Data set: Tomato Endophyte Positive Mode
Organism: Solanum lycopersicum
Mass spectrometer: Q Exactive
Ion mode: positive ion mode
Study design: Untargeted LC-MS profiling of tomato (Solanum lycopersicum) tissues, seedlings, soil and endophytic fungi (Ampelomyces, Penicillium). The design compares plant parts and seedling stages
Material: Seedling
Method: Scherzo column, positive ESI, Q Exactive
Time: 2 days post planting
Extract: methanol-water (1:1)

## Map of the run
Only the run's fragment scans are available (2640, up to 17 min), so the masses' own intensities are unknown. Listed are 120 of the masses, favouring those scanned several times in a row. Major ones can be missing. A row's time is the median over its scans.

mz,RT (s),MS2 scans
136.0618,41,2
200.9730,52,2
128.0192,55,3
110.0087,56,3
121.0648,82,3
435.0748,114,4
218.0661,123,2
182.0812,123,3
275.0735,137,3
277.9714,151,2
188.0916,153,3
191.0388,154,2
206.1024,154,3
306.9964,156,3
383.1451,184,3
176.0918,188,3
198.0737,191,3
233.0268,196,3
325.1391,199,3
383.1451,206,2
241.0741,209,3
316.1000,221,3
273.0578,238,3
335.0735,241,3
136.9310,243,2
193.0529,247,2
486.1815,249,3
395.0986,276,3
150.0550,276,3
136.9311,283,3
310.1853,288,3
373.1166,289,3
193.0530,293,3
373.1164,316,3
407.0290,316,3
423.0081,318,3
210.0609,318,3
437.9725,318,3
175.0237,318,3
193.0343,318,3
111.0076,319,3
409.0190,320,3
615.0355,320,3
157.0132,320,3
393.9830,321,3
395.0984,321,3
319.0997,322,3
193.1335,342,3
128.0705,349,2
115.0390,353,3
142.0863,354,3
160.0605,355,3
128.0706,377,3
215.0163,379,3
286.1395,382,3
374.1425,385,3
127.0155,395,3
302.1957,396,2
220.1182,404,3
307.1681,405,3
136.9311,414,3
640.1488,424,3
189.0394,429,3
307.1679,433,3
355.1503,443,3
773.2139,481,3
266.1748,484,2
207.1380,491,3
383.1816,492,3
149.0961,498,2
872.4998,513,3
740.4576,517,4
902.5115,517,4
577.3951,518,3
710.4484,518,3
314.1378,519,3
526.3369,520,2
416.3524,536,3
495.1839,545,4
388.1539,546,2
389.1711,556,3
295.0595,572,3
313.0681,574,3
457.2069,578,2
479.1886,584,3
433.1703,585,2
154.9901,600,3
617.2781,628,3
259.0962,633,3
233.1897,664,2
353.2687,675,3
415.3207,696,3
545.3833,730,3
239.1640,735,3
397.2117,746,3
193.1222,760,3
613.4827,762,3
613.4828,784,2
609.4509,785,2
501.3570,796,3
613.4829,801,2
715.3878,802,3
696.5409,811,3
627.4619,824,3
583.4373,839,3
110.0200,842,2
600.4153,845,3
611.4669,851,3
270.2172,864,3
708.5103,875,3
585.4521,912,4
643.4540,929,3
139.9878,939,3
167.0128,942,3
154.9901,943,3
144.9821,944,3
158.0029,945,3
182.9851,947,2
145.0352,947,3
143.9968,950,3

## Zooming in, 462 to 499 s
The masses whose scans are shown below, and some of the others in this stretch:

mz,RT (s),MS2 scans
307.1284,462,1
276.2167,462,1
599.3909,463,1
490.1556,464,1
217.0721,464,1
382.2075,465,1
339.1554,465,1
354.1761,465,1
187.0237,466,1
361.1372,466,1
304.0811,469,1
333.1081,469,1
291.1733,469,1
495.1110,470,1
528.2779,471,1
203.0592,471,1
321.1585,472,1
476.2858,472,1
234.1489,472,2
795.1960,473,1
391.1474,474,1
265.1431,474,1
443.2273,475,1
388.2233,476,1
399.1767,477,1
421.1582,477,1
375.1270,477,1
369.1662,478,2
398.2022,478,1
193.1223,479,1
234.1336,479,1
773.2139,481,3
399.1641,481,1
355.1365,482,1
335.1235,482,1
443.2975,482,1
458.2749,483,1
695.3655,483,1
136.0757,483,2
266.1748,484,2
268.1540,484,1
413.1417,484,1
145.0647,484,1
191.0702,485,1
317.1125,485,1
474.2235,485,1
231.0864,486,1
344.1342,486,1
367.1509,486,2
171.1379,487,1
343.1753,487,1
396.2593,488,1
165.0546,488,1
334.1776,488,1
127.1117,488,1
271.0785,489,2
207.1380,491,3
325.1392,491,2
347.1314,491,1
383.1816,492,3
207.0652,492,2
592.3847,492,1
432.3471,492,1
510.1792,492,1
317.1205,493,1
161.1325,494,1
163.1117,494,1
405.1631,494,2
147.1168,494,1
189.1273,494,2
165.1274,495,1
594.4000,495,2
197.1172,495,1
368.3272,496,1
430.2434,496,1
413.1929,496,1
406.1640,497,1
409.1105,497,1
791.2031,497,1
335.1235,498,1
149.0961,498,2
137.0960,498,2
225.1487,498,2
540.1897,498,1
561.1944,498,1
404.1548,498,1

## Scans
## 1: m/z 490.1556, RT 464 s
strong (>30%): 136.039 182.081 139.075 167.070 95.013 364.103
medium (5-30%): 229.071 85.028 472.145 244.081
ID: Ion formula probably C20H28NO13+. Confidence 0.80.
Assigned peaks:
- 85.028: C4H5O2+
- 95.013: C5H3O2+
- 136.039: C7H6NO2+
- 139.075: C8H11O2+
- 167.070: C9H11O3+
- 182.081: C9H12NO3+
- 229.071: C10H13O6+
- 244.081: C10H14NO6+
- 364.103: C17H18NO8+
- 472.145: C20H26NO12+ (loss of H2O)

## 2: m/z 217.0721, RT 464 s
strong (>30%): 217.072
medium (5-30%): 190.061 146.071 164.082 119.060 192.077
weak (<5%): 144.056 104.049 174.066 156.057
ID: C10H9N4O2+; most likely C10H8N4O2 as [M+H]+. No structure assigned. Confidence 0.96.
Assigned peaks:
- 104.049: C7H6N+
- 119.060: C7H7N2+ (loss of C3H2N2O2)
- 144.056: C8H6N3+ (loss of C2H3NO2)
- 146.071: C8H8N3+ (loss of C2HNO2)
- 174.066: C9H8N3O+ (loss of HNCO)
- 190.061: C9H8N3O2+ (loss of HCN)
- 217.072: C10H9N4O2+ (precursor)

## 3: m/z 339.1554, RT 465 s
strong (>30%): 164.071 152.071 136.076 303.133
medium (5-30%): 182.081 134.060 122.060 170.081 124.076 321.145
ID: Composition C16H23N2O6+; not identified further. Confidence 0.93.
Assigned peaks:
- 122.060: C7H8NO+
- 124.076: C7H10NO+
- 134.060: C8H8NO+
- 136.076: C8H10NO+
- 152.071: C8H10NO2+
- 164.071: C9H10NO2+
- 170.081: C8H12NO3+
- 182.081: C9H12NO3+
- 303.133: C16H19N2O4+ (loss of 2 H2O)
- 321.145: C16H21N2O5+ (loss of H2O)

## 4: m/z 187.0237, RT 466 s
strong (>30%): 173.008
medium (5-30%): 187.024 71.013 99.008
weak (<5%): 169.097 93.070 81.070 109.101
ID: C7H7O6+; most likely C7H6O6 as [M+H]+. No structure assigned. Confidence 0.93.
Structure candidates for C7H6O6 [M+H]+, most likely first:
- COC(=O)c1occ(O)c(=O)c1O (in silico), p=4%
- COC(=O)c1cc(O)c(O)c(=O)o1 (in silico), p=4%
- COC(=O)c1oc(C(=O)O)cc1O (in silico), p=3%
- something else, p=89%
Assigned peaks:
- 71.013: C3H3O2+
- 99.008: C4H3O3+ (loss of C3H4O3)
- 173.008: C6H5O6+ (loss of CH2)
- 187.024: C7H7O6+ (precursor)

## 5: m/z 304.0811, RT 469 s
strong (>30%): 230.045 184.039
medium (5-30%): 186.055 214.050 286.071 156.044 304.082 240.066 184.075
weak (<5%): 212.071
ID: Composition C15H14NO6+; not identified further. Confidence 0.98.
Assigned peaks:
- 156.044: C10H6NO+
- 184.039: C11H6NO2+
- 184.075: C12H10NO+
- 186.055: C11H8NO2+
- 212.071: C13H10NO2+ (loss of C2H4O4)
- 214.050: C12H8NO3+ (loss of C3H6O3)
- 230.045: C12H8NO4+ (loss of C3H6O2)
- 240.066: C14H10NO3+ (loss of CH2O2 + H2O)
- 286.071: C15H12NO5+ (loss of H2O)
- 304.082: C15H14NO6+ (precursor)

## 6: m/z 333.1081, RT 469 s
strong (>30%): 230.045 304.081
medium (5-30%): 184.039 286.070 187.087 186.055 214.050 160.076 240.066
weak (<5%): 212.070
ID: C16H17N2O6+; most likely C16H16N2O6 as [M+H]+. No structure assigned. Confidence 0.75.
Structure candidates for C16H16N2O6 [M+H]+, most likely first:
- Desidustat, O=C(O)CNC(=O)c1c(O)c2ccccc2n(OCC2CC2)c1=O, p=7%
- O=C(O)CCC1(C(=O)O)NC(C(=O)O)Cc2c1[nH]c1ccccc21, p=4%
- something else, p=89%
Assigned peaks:
- 160.076: C10H10NO+
- 184.039: C11H6NO2+
- 186.055: C11H8NO2+
- 187.087: C11H11N2O+
- 214.050: C12H8NO3+
- 230.045: C12H8NO4+
- 240.066: C14H10NO3+ (loss of C2H7NO3)
- 286.070: C15H12NO5+ (loss of CH5NO)
- 304.081: C15H14NO6+ (loss of CH3N)

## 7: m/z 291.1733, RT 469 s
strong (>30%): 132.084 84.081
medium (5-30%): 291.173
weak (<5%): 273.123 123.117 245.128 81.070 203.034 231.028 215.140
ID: C13H27N2O3S+; most likely C13H26N2O3S as [M+H]+. No structure assigned. This scan alone may not settle the call. Confidence 0.91.
Assigned peaks:
- 84.081: C5H10N+
- 132.084: C6H14NS+
- 291.173: C13H27N2O3S+ (precursor)

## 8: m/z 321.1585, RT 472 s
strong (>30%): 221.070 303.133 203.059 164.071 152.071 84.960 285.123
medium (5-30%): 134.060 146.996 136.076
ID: By mass alone: 152.071 C8H10NO2+, 136.076 C8H10NO+. Often a marker: 136.076 (tyrosine immonium); isomers are possible. No confident formula. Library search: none.

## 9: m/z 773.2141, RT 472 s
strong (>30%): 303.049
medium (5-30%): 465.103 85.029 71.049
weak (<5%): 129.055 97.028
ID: C33H41O21+; most likely C33H40O21 as [M+H]+. No structure assigned. Confidence 1.00.
Structure candidates for C33H40O21 [M+H]+, most likely first:
- CC1OC(OC2C(Oc3c(-c4ccc(O)c(O)c4)oc4cc(OC5OC(CO)C(O)C(O)C5O)cc(O)c4c3=O)OC(CO)C(O)C2O)C(O)C(O)C1O, p=8%
- CC1OC(OCC2OC(Oc3c(-c4ccc(O)cc4)oc4cc(O)c(OC5OC(CO)C(O)C(O)C5O)c(O)c4c3=O)C(O)C(O)C2O)C(O)C(O)C1O, p=4%
- CC1OC(OCC2OC(Oc3cc(O)c4c(=O)c(OC5OC(CO)C(O)C(O)C5O)c(-c5ccc(O)c(O)c5)oc4c3)C(O)C(O)C2O)C(O)C(O)C1O, p=3%
- something else, p=85%
Assigned peaks:
- 71.049: C4H7O+
- 85.029: C4H5O2+
- 303.049: C15H11O7+
- 465.103: C21H21O12+

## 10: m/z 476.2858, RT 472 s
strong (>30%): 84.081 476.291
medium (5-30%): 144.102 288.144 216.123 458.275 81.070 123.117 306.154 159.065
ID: Ion formula probably C23H42NO9+. Confidence 0.81.
Assigned peaks:
- 81.070: C6H9+
- 84.081: C5H10N+
- 123.117: C9H15+
- 144.102: C7H14NO2+
- 159.065: C7H11O4+
- 216.123: C10H18NO4+
- 288.144: C13H22NO6+
- 306.154: C13H24NO7+
- 458.275: C23H40NO8+ (loss of H2O)
- 476.291: C23H42NO9+ (precursor)

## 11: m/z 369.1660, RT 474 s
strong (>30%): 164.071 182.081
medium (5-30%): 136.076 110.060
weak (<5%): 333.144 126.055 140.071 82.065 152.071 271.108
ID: Formula candidates: C17H25N2O7+ 0.53. The first would be C17H24N2O7 as [M+H]+. Assuming C17H25N2O7+: assigned product ions: 182.081 C9H12NO3+, 164.071 C9H10NO2+, 136.076 C8H10NO+, 110.060 C6H8NO+. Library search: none.

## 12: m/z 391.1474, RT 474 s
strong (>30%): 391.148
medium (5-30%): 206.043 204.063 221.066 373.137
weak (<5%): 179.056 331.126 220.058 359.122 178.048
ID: Ion formula probably C17H24N2NaO7+. Another ion of the same compound would help confirm this. Confidence 0.75.
Assigned peaks:
- 178.048: C7H9NNaO3+
- 179.056: C6H11O6+
- 204.063: C9H11NNaO3+
- 206.043: C8H9NNaO4+
- 220.058: C9H11NNaO4+
- 221.066: C8H13O7+
- 331.126: C15H20N2NaO5+ (loss of C2H4O2)
- 359.122: C16H20N2NaO6+ (loss of CH4O)
- 373.137: C17H22N2NaO6+ (loss of H2O)
- 391.148: C17H24N2NaO7+ (precursor)

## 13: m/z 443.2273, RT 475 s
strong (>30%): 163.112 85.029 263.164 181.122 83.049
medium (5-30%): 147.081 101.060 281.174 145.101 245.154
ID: Composition C22H35O9+; not identified further. Confidence 0.98.
Assigned peaks:
- 83.049: C5H7O+
- 85.029: C4H5O2+
- 101.060: C5H9O2+
- 145.101: C11H13+
- 147.081: C10H11O+
- 163.112: C11H15O+
- 181.122: C11H17O2+
- 245.154: C16H21O2+
- 263.164: C16H23O3+
- 281.174: C16H25O4+

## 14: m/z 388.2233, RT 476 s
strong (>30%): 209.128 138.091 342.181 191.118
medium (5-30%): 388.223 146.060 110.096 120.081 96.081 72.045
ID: Ion formula probably C21H30N3O4+. Confidence 0.55.
Assigned peaks:
- 72.045: C3H6NO+
- 96.081: C6H10N+
- 110.096: C7H12N+
- 120.081: C8H10N+
- 138.091: C8H12NO+
- 146.060: C9H8NO+
- 191.118: C11H15N2O+
- 209.128: C11H17N2O2+
- 342.181: C19H24N3O3+ (loss of C2H6O)
- 388.223: C21H30N3O4+ (precursor)

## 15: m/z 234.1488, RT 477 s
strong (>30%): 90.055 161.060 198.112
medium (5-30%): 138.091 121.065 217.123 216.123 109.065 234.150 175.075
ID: Composition C14H20NO2+; not identified further. Confidence 0.99.
Assigned peaks:
- 90.055: C3H8NO2+
- 109.065: C7H9O+
- 121.065: C8H9O+
- 138.091: C8H12NO+ (loss of C6H8O)
- 161.060: C10H9O2+ (loss of C4H11N)
- 175.075: C11H11O2+ (loss of C3H9N)
- 217.123: C14H17O2+ (loss of NH3)
- 234.150: C14H20NO2+ (precursor)

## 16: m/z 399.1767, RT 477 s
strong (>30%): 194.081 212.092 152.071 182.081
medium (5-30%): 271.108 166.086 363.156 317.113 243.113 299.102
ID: Ion formula probably C18H27N2O8+. Confidence 0.84.
Assigned peaks:
- 152.071: C8H10NO2+
- 166.086: C9H12NO2+
- 182.081: C9H12NO3+
- 194.081: C10H12NO3+
- 212.092: C10H14NO4+
- 271.108: C15H15N2O3+
- 299.102: C16H15N2O4+
- 317.113: C16H17N2O5+
- 363.156: C18H23N2O6+ (loss of 2 H2O)

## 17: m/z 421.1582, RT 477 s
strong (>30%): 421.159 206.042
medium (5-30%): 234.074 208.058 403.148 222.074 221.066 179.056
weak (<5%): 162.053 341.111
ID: Ion formula probably C18H26N2NaO8+. Confidence 0.60.
Assigned peaks:
- 162.053: C7H9NNaO2+
- 179.056: C6H11O6+
- 206.042: C8H9NNaO4+
- 208.058: C8H11NNaO4+
- 221.066: C8H13O7+
- 222.074: C9H13NNaO4+
- 234.074: C10H13NNaO4+
- 403.148: C18H24N2NaO7+ (loss of H2O)
- 421.159: C18H26N2NaO8+ (precursor)

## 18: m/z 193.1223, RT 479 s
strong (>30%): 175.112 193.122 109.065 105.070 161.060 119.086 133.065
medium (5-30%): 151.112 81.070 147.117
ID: Composition C12H17O2+; not identified further. Confidence 1.00.
Structure candidates, most likely first:
- Jasmonic acid, CCC=CCC1C(=O)CCC1CC(=O)O as [M+H-H2O]+, p=7%
- CC(O)C=CC1(O)C=CC(=O)CC1(C)C as [M+H-H2O]+, p=4%
- 4a,5-dimethyl-4,5,6,7-tetrahydronaphthalene-1,3-dione, CC1CCC=C2C(=O)CC(=O)CC21C as [M+H]+, p=3%
- something else, p=86%
Assigned peaks:
- 81.070: C6H9+
- 105.070: C8H9+ (loss of C4H8O2)
- 109.065: C7H9O+ (loss of C5H8O)
- 119.086: C9H11+ (loss of C3H6O2)
- 133.065: C9H9O+ (loss of C3H8O)
- 147.117: C11H15+ (loss of CH2O2)
- 151.112: C10H15O+ (loss of C2H2O)
- 175.112: C12H15O+ (loss of H2O)
- 193.122: C12H17O2+ (precursor)

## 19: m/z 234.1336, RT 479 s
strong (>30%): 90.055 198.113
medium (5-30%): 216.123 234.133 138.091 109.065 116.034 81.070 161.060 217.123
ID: C10H20NO5+; most likely C10H19NO5 as [M+H]+. No structure assigned. Confidence 0.97.
Structure candidates for C10H19NO5 [M+H]+, most likely first:
- CC(O)C(C)(C)C(O)C(=O)NCCC(=O)O, p=20%
- CCC(C)(CO)C(O)C(=O)NCCC(=O)O (in silico), p=10%
- CC(C)(CCO)C(O)C(=O)NCCC(=O)O, p=3%
- something else, p=67%
Assigned peaks:
- 81.070: C6H9+
- 90.055: C3H8NO2+
- 109.065: C7H9O+
- 116.034: C4H6NO3+
- 138.091: C8H12NO+
- 198.113: C10H16NO3+ (loss of 2 H2O)
- 216.123: C10H18NO4+ (loss of H2O)
- 234.133: C10H20NO5+ (precursor)

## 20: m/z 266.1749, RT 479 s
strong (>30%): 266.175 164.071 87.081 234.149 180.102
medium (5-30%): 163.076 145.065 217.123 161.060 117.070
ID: C15H24NO3+; most likely C15H23NO3 as [M+H]+. No structure assigned. Confidence 0.86.
Assigned peaks:
- 87.081: C5H11O+
- 117.070: C9H9+
- 145.065: C10H9O+
- 163.076: C10H11O2+
- 164.071: C9H10NO2+
- 180.102: C10H14NO2+ (loss of C5H10O)
- 217.123: C14H17O2+
- 234.149: C14H20NO2+ (loss of CH4O)
- 266.175: C15H24NO3+ (precursor)

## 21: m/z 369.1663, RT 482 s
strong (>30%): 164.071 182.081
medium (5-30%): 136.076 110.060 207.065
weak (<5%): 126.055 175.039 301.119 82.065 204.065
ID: By mass alone: 136.076 C8H10NO+, 110.060 C6H8NO+. Often a marker: 136.076 (tyrosine immonium); isomers are possible. Formula candidates: C17H25N2O7+ 0.36. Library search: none.

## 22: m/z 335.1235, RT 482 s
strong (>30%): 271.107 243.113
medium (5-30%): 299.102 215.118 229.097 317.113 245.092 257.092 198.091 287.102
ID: Composition C16H19N2O6+; not identified further. Confidence 0.99.
Assigned peaks:
- 198.091: C13H12NO+
- 215.118: C13H15N2O+
- 229.097: C13H13N2O2+
- 243.113: C14H15N2O2+ (loss of C2H4O4)
- 245.092: C13H13N2O3+ (loss of C3H6O3)
- 257.092: C14H13N2O3+ (loss of C2H6O3)
- 271.107: C15H15N2O3+ (loss of CH2O2 + H2O)
- 287.102: C15H15N2O4+ (loss of CH4O2)
- 299.102: C16H15N2O4+ (loss of 2 H2O)
- 317.113: C16H17N2O5+ (loss of H2O)

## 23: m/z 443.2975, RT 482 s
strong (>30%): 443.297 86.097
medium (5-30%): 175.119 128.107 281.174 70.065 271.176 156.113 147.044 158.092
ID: C20H39N6O5+; most likely C20H38N6O5 as [M+H]+. No structure assigned. Confidence 0.99.
Structure candidates for C20H38N6O5 [M+H]+, most likely first:
- Leupeptin acid, CC(=O)NC(CC(C)C)C(=O)NC(CC(C)C)C(=O)NC(CCCN=C(N)N)C(=O)O, p=10%
- something else, p=90%
Assigned peaks:
- 70.065: C4H8N+
- 86.097: C5H12N+
- 128.107: C7H14NO+
- 147.044: C9H7O2+
- 156.113: C7H14N3O+
- 158.092: C6H12N3O2+
- 175.119: C6H15N4O2+
- 271.176: C12H23N4O3+
- 281.174: C16H25O4+
- 443.297: C20H39N6O5+ (precursor)

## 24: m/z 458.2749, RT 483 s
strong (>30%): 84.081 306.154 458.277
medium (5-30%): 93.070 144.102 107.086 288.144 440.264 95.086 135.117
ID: Ion formula probably C23H40NO8+. Confidence 0.74.
Assigned peaks:
- 84.081: C5H10N+
- 93.070: C7H9+
- 95.086: C7H11+
- 107.086: C8H11+
- 135.117: C10H15+
- 144.102: C7H14NO2+
- 288.144: C13H22NO6+
- 306.154: C13H24NO7+
- 440.264: C23H38NO7+ (loss of H2O)
- 458.277: C23H40NO8+ (precursor)

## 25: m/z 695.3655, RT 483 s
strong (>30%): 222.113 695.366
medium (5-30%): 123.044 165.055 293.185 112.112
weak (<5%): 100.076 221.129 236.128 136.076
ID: Composition C37H51N4O9+; not identified further. Confidence 0.99. Class: Phenols.
Assigned peaks:
- 100.076: C5H10NO+
- 112.112: C7H14N+
- 123.044: C7H7O2+
- 165.055: C9H9O3+
- 221.129: C12H17N2O2+
- 222.113: C12H16NO3+
- 293.185: C16H25N2O3+
- 695.366: C37H51N4O9+ (precursor)

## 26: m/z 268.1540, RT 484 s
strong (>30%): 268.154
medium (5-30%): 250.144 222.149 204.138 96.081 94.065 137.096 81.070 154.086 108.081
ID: C14H22NO4+; most likely C14H21NO4 as [M+H]+. No structure assigned. Confidence 0.81.
Assigned peaks:
- 81.070: C6H9+
- 94.065: C6H8N+
- 96.081: C6H10N+
- 108.081: C7H10N+
- 137.096: C9H13O+
- 154.086: C8H12NO2+
- 204.138: C13H18NO+ (loss of CH2O2 + H2O)
- 222.149: C13H20NO2+ (loss of CH2O2)
- 250.144: C14H20NO3+ (loss of H2O)
- 268.154: C14H22NO4+ (precursor)

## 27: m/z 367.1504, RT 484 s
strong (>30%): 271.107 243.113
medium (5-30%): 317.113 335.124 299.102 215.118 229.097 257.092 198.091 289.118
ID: C17H23N2O7+; most likely C17H22N2O7 as [M+H]+. No structure assigned. Confidence 0.97.
Assigned peaks:
- 198.091: C13H12NO+
- 215.118: C13H15N2O+
- 229.097: C13H13N2O2+
- 243.113: C14H15N2O2+
- 257.092: C14H13N2O3+
- 271.107: C15H15N2O3+
- 289.118: C15H17N2O4+ (loss of C2H6O3)
- 299.102: C16H15N2O4+
- 317.113: C16H17N2O5+
- 335.124: C16H19N2O6+ (loss of CH4O)

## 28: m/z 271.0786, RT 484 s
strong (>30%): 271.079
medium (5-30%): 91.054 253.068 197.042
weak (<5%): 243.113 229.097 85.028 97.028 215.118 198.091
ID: Ion formula probably C10H16NaO7+. Confidence 0.55.
Assigned peaks:
- 85.028: C4H5O2+
- 91.054: C7H7+
- 97.028: C5H5O2+
- 197.042: C7H10NaO5+ (loss of C3H6O2)
- 253.068: C10H14NaO6+ (loss of H2O)
- 271.079: C10H16NaO7+ (precursor)

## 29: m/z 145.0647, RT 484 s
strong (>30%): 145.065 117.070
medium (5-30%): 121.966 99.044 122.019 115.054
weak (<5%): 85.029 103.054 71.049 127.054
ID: Composition C10H9O+; not identified further.

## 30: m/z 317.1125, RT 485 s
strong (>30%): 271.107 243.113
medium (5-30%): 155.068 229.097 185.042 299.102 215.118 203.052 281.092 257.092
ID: Mass differences fit H2O to 299.102, 2 H2O to 281.092, CH2O2 to 271.107, C2H2O3 to 243.113. Formula candidates: C16H17N2O5+ 0.83. The first would be C16H16N2O5 as [M+H]+. Assuming C16H17N2O5+: fragments: 299.102 C16H15N2O4+, 281.092 C16H13N2O3+, 271.107 C15H15N2O3+, 257.092 C14H13N2O3+, 243.113 C14H15N2O2+, 229.097 C13H13N2O2+, 215.118 C13H15N2O+. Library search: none.

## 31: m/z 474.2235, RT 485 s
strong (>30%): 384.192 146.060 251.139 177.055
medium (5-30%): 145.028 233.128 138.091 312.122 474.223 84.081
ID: By mass alone: 138.091 C8H12NO+, 84.081 C5H10N+. Formula candidates: C24H32N3O7+ 0.42. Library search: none.

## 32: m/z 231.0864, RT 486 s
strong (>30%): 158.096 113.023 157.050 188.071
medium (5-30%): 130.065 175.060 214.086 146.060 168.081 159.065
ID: By mass alone: 159.065 C7H11O4+, 157.050 C7H9O4+, 130.065 C9H8N+, 113.023 C5H5O3+. Often a marker: 130.065 (indole methylene); isomers are possible. No confident formula. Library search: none.

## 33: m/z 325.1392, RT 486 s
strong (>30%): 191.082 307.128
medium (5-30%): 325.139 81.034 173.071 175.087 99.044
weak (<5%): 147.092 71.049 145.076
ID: Likely Quinoxalinedione + 2Methyl +, Cc1cc2[nH]c(=O)c(=O)n(CC(O)C(O)C(O)CO)c2cc1C (C15H20N2O6, [M+H]+). Confidence 0.84. Class: Diazanaphthalenes.
Structure candidates for C15H20N2O6 [M+H]+, most likely first:
- Quinoxalinedione + 2Methyl +, Cc1cc2[nH]c(=O)c(=O)n(CC(O)C(O)C(O)CO)c2cc1C, p=84%
- something else, p=16%
Assigned peaks:
- 81.034: C5H5O+
- 99.044: C5H7O2+
- 147.092: C9H11N2+
- 173.071: C10H9N2O+
- 175.087: C10H11N2O+
- 191.082: C10H11N2O2+ (*n1c(=O)c(=O)[nH]c2cc(C)c(C)cc21)
- 307.128: C15H19N2O5+ (loss of H2O)
- 325.139: C15H21N2O6+ (precursor)

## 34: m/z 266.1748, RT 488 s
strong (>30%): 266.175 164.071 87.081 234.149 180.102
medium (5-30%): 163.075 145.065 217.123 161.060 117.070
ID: C15H24NO3+; most likely C15H23NO3 as [M+H]+. No structure assigned. Confidence 0.86.
Assigned peaks:
- 87.081: C5H11O+
- 117.070: C9H9+
- 145.065: C10H9O+
- 163.075: C10H11O2+
- 164.071: C9H10NO2+
- 180.102: C10H14NO2+ (loss of C5H10O)
- 217.123: C14H17O2+
- 234.149: C14H20NO2+ (loss of CH4O)
- 266.175: C15H24NO3+ (precursor)

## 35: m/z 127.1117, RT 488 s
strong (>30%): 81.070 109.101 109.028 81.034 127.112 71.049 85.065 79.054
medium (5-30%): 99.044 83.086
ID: C8H15O+; most likely C8H14O as [M+H]+. No structure assigned. Confidence 0.80.
Structure candidates for C8H14O [M+H]+, most likely first:
- 6-octenal, CC=CCCCCC=O, p=19%
- Cyclooctanone, O=C1CCCCCCC1, p=5%
- 6-methylhept-5-enal, CC(C)=CCCCC=O, p=4%
- 5-Octen-2-one, CCC=CCCC(C)=O, p=3%
- something else, p=69%
Assigned peaks:
- 71.049: C4H7O+ (loss of C4H8)
- 79.054: C6H7+
- 81.070: C6H9+ (loss of C2H6O)
- 83.086: C6H11+ (loss of C2H4O)
- 85.065: C5H9O+ (loss of C3H6)
- 109.101: C8H13+ (loss of H2O)
- 127.112: C8H15O+ (precursor)

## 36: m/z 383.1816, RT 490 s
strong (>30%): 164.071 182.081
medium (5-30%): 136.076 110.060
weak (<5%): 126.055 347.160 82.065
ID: Formula candidates: C18H27N2O7+ 0.67. The first would be C18H26N2O7 as [M+H]+. Assuming C18H27N2O7+: assigned ions: 182.081 C9H12NO3+, 164.071 C9H10NO2+, 136.076 C8H10NO+, 110.060 C6H8NO+. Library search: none.

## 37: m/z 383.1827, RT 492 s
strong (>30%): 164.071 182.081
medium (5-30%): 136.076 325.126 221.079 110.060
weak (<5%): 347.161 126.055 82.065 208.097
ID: By mass alone: 136.076 C8H10NO+, 110.060 C6H8NO+. Often a marker: 136.076 (tyrosine immonium); isomers are possible. No confident formula. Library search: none.

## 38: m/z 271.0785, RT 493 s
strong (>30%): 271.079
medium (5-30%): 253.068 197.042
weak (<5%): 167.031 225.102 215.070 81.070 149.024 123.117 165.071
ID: Mass differences fit H2O to 253.068. Formula candidates: C10H16NaO7+ 0.48; C16H15O2S+ 0.25. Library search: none.

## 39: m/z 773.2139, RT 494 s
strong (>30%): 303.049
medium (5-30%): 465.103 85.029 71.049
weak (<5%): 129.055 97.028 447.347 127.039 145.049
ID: C33H41O21+; most likely C33H40O21 as [M+H]+. No structure assigned. Confidence 1.00.
Structure candidates for C33H40O21 [M+H]+, most likely first:
- CC1OC(OC2C(Oc3c(-c4ccc(O)c(O)c4)oc4cc(OC5OC(CO)C(O)C(O)C5O)cc(O)c4c3=O)OC(CO)C(O)C2O)C(O)C(O)C1O, p=8%
- CC1OC(OCC2OC(Oc3c(-c4ccc(O)cc4)oc4cc(O)c(OC5OC(CO)C(O)C(O)C5O)c(O)c4c3=O)C(O)C(O)C2O)C(O)C(O)C1O, p=4%
- CC1OC(OCC2OC(Oc3cc(O)c4c(=O)c(OC5OC(CO)C(O)C(O)C5O)c(-c5ccc(O)c(O)c5)oc4c3)C(O)C(O)C2O)C(O)C(O)C1O, p=3%
- something else, p=85%
Assigned peaks:
- 71.049: C4H7O+
- 85.029: C4H5O2+
- 303.049: C15H11O7+
- 465.103: C21H21O12+

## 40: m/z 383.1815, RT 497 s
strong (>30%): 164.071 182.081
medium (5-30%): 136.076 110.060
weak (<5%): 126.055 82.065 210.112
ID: Formula candidates: C18H27N2O7+ 0.75. The first would be C18H26N2O7 as [M+H]+. Assuming C18H27N2O7+: assigned product ions: 182.081 C9H12NO3+, 164.071 C9H10NO2+, 136.076 C8H10NO+, 110.060 C6H8NO+. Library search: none.

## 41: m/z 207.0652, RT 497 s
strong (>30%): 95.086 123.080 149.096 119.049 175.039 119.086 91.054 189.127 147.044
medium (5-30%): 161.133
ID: Composition C11H11O4+; not identified further. Confidence 0.97.
Assigned peaks:
- 91.054: C7H7+
- 119.049: C8H7O+ (loss of C3H4O3)
- 119.086: C9H11+ (loss of C2O4)
- 123.080: C8H11O+ (loss of C3O3)
- 147.044: C9H7O2+ (loss of C2H4O2)
- 175.039: C10H7O3+ (loss of CH4O)

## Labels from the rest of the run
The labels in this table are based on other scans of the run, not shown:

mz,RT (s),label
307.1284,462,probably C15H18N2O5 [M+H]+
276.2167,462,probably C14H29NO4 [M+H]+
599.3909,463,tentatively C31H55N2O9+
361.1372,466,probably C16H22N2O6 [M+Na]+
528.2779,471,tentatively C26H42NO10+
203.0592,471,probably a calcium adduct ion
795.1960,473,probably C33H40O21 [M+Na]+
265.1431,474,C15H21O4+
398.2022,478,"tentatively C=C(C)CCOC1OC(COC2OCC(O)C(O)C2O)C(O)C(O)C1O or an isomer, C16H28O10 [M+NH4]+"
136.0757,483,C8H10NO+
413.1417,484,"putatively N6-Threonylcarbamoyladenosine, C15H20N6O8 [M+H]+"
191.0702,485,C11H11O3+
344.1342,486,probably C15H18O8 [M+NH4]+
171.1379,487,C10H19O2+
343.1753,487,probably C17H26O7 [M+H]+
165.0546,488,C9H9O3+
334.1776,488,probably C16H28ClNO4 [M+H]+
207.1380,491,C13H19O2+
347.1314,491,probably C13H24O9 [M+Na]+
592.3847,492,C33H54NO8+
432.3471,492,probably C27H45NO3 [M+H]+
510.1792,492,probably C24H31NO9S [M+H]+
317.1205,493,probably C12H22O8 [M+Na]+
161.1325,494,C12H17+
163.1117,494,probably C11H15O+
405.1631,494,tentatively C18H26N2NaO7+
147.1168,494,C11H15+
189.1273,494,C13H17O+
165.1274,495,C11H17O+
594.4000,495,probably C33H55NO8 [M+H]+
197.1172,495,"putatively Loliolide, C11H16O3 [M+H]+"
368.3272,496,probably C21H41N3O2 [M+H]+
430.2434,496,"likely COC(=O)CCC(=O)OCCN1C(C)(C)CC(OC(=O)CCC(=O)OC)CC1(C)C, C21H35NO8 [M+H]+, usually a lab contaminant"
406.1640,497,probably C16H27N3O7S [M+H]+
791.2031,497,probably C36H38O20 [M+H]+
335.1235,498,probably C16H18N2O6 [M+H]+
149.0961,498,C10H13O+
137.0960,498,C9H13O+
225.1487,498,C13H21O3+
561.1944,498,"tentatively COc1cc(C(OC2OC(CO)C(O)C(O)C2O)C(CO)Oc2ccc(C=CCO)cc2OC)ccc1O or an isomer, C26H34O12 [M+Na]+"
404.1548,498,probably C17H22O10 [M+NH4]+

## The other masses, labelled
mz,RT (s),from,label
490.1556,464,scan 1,tentatively C20H28NO13+
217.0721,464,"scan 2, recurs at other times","probably C10H8N4O2 [M+H]+ (perhaps background, or a peak's tail)"
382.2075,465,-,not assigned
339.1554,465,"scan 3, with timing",probably [M+H]+ of the molecule that gives 361.1372 (C16H22N2O6)
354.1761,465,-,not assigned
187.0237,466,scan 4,probably C7H6O6 [M+H]+
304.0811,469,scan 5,C15H14NO6+
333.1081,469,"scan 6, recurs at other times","probably C16H16N2O6 [M+H]+ (perhaps background, or a peak's tail)"
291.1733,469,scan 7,probably C13H26N2O3S [M+H]+
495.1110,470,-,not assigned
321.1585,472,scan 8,not assigned
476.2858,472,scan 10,tentatively C23H42NO9+
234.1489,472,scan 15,C14H20NO2+
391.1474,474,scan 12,tentatively C17H24N2NaO7+
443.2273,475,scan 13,C22H35O9+
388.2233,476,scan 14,tentatively C21H30N3O4+
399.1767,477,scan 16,tentatively C18H27N2O8+
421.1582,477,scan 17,tentatively C18H26N2NaO8+
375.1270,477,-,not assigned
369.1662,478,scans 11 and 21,not assigned
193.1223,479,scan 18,C12H17O2+
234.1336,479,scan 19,probably C10H19NO5 [M+H]+
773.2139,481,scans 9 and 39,probably C33H40O21 [M+H]+
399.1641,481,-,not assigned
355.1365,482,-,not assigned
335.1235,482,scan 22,C16H19N2O6+
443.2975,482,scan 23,probably C20H38N6O5 [M+H]+
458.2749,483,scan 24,tentatively C23H40NO8+
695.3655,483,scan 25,C37H51N4O9+
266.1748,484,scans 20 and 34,probably C15H23NO3 [M+H]+
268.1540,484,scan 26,probably C14H21NO4 [M+H]+
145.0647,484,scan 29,probably C10H9O+
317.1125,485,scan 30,not assigned
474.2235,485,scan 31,not assigned
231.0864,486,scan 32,not assigned
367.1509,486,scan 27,probably C17H22N2O7 [M+H]+
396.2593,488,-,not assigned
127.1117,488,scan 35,probably C8H14O [M+H]+
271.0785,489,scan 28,tentatively C10H16NaO7+
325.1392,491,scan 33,"likely Quinoxalinedione + 2Methyl +, C15H20N2O6 [M+H]+"
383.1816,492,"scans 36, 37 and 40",not assigned
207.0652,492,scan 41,C11H11O4+
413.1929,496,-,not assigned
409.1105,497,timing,probably [M+Na]+ of the molecule that gives 404.1548 (C17H22O10)
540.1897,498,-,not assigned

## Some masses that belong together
- At 466 s, 2 masses probably come from one molecule, C16H22N2O6: 361.1372 [M+Na]+ and 339.1554 [M+H]+.
- At 498 s, 2 masses probably come from one molecule, C17H22O10: 404.1548 [M+NH4]+ and 409.1105 [M+Na]+.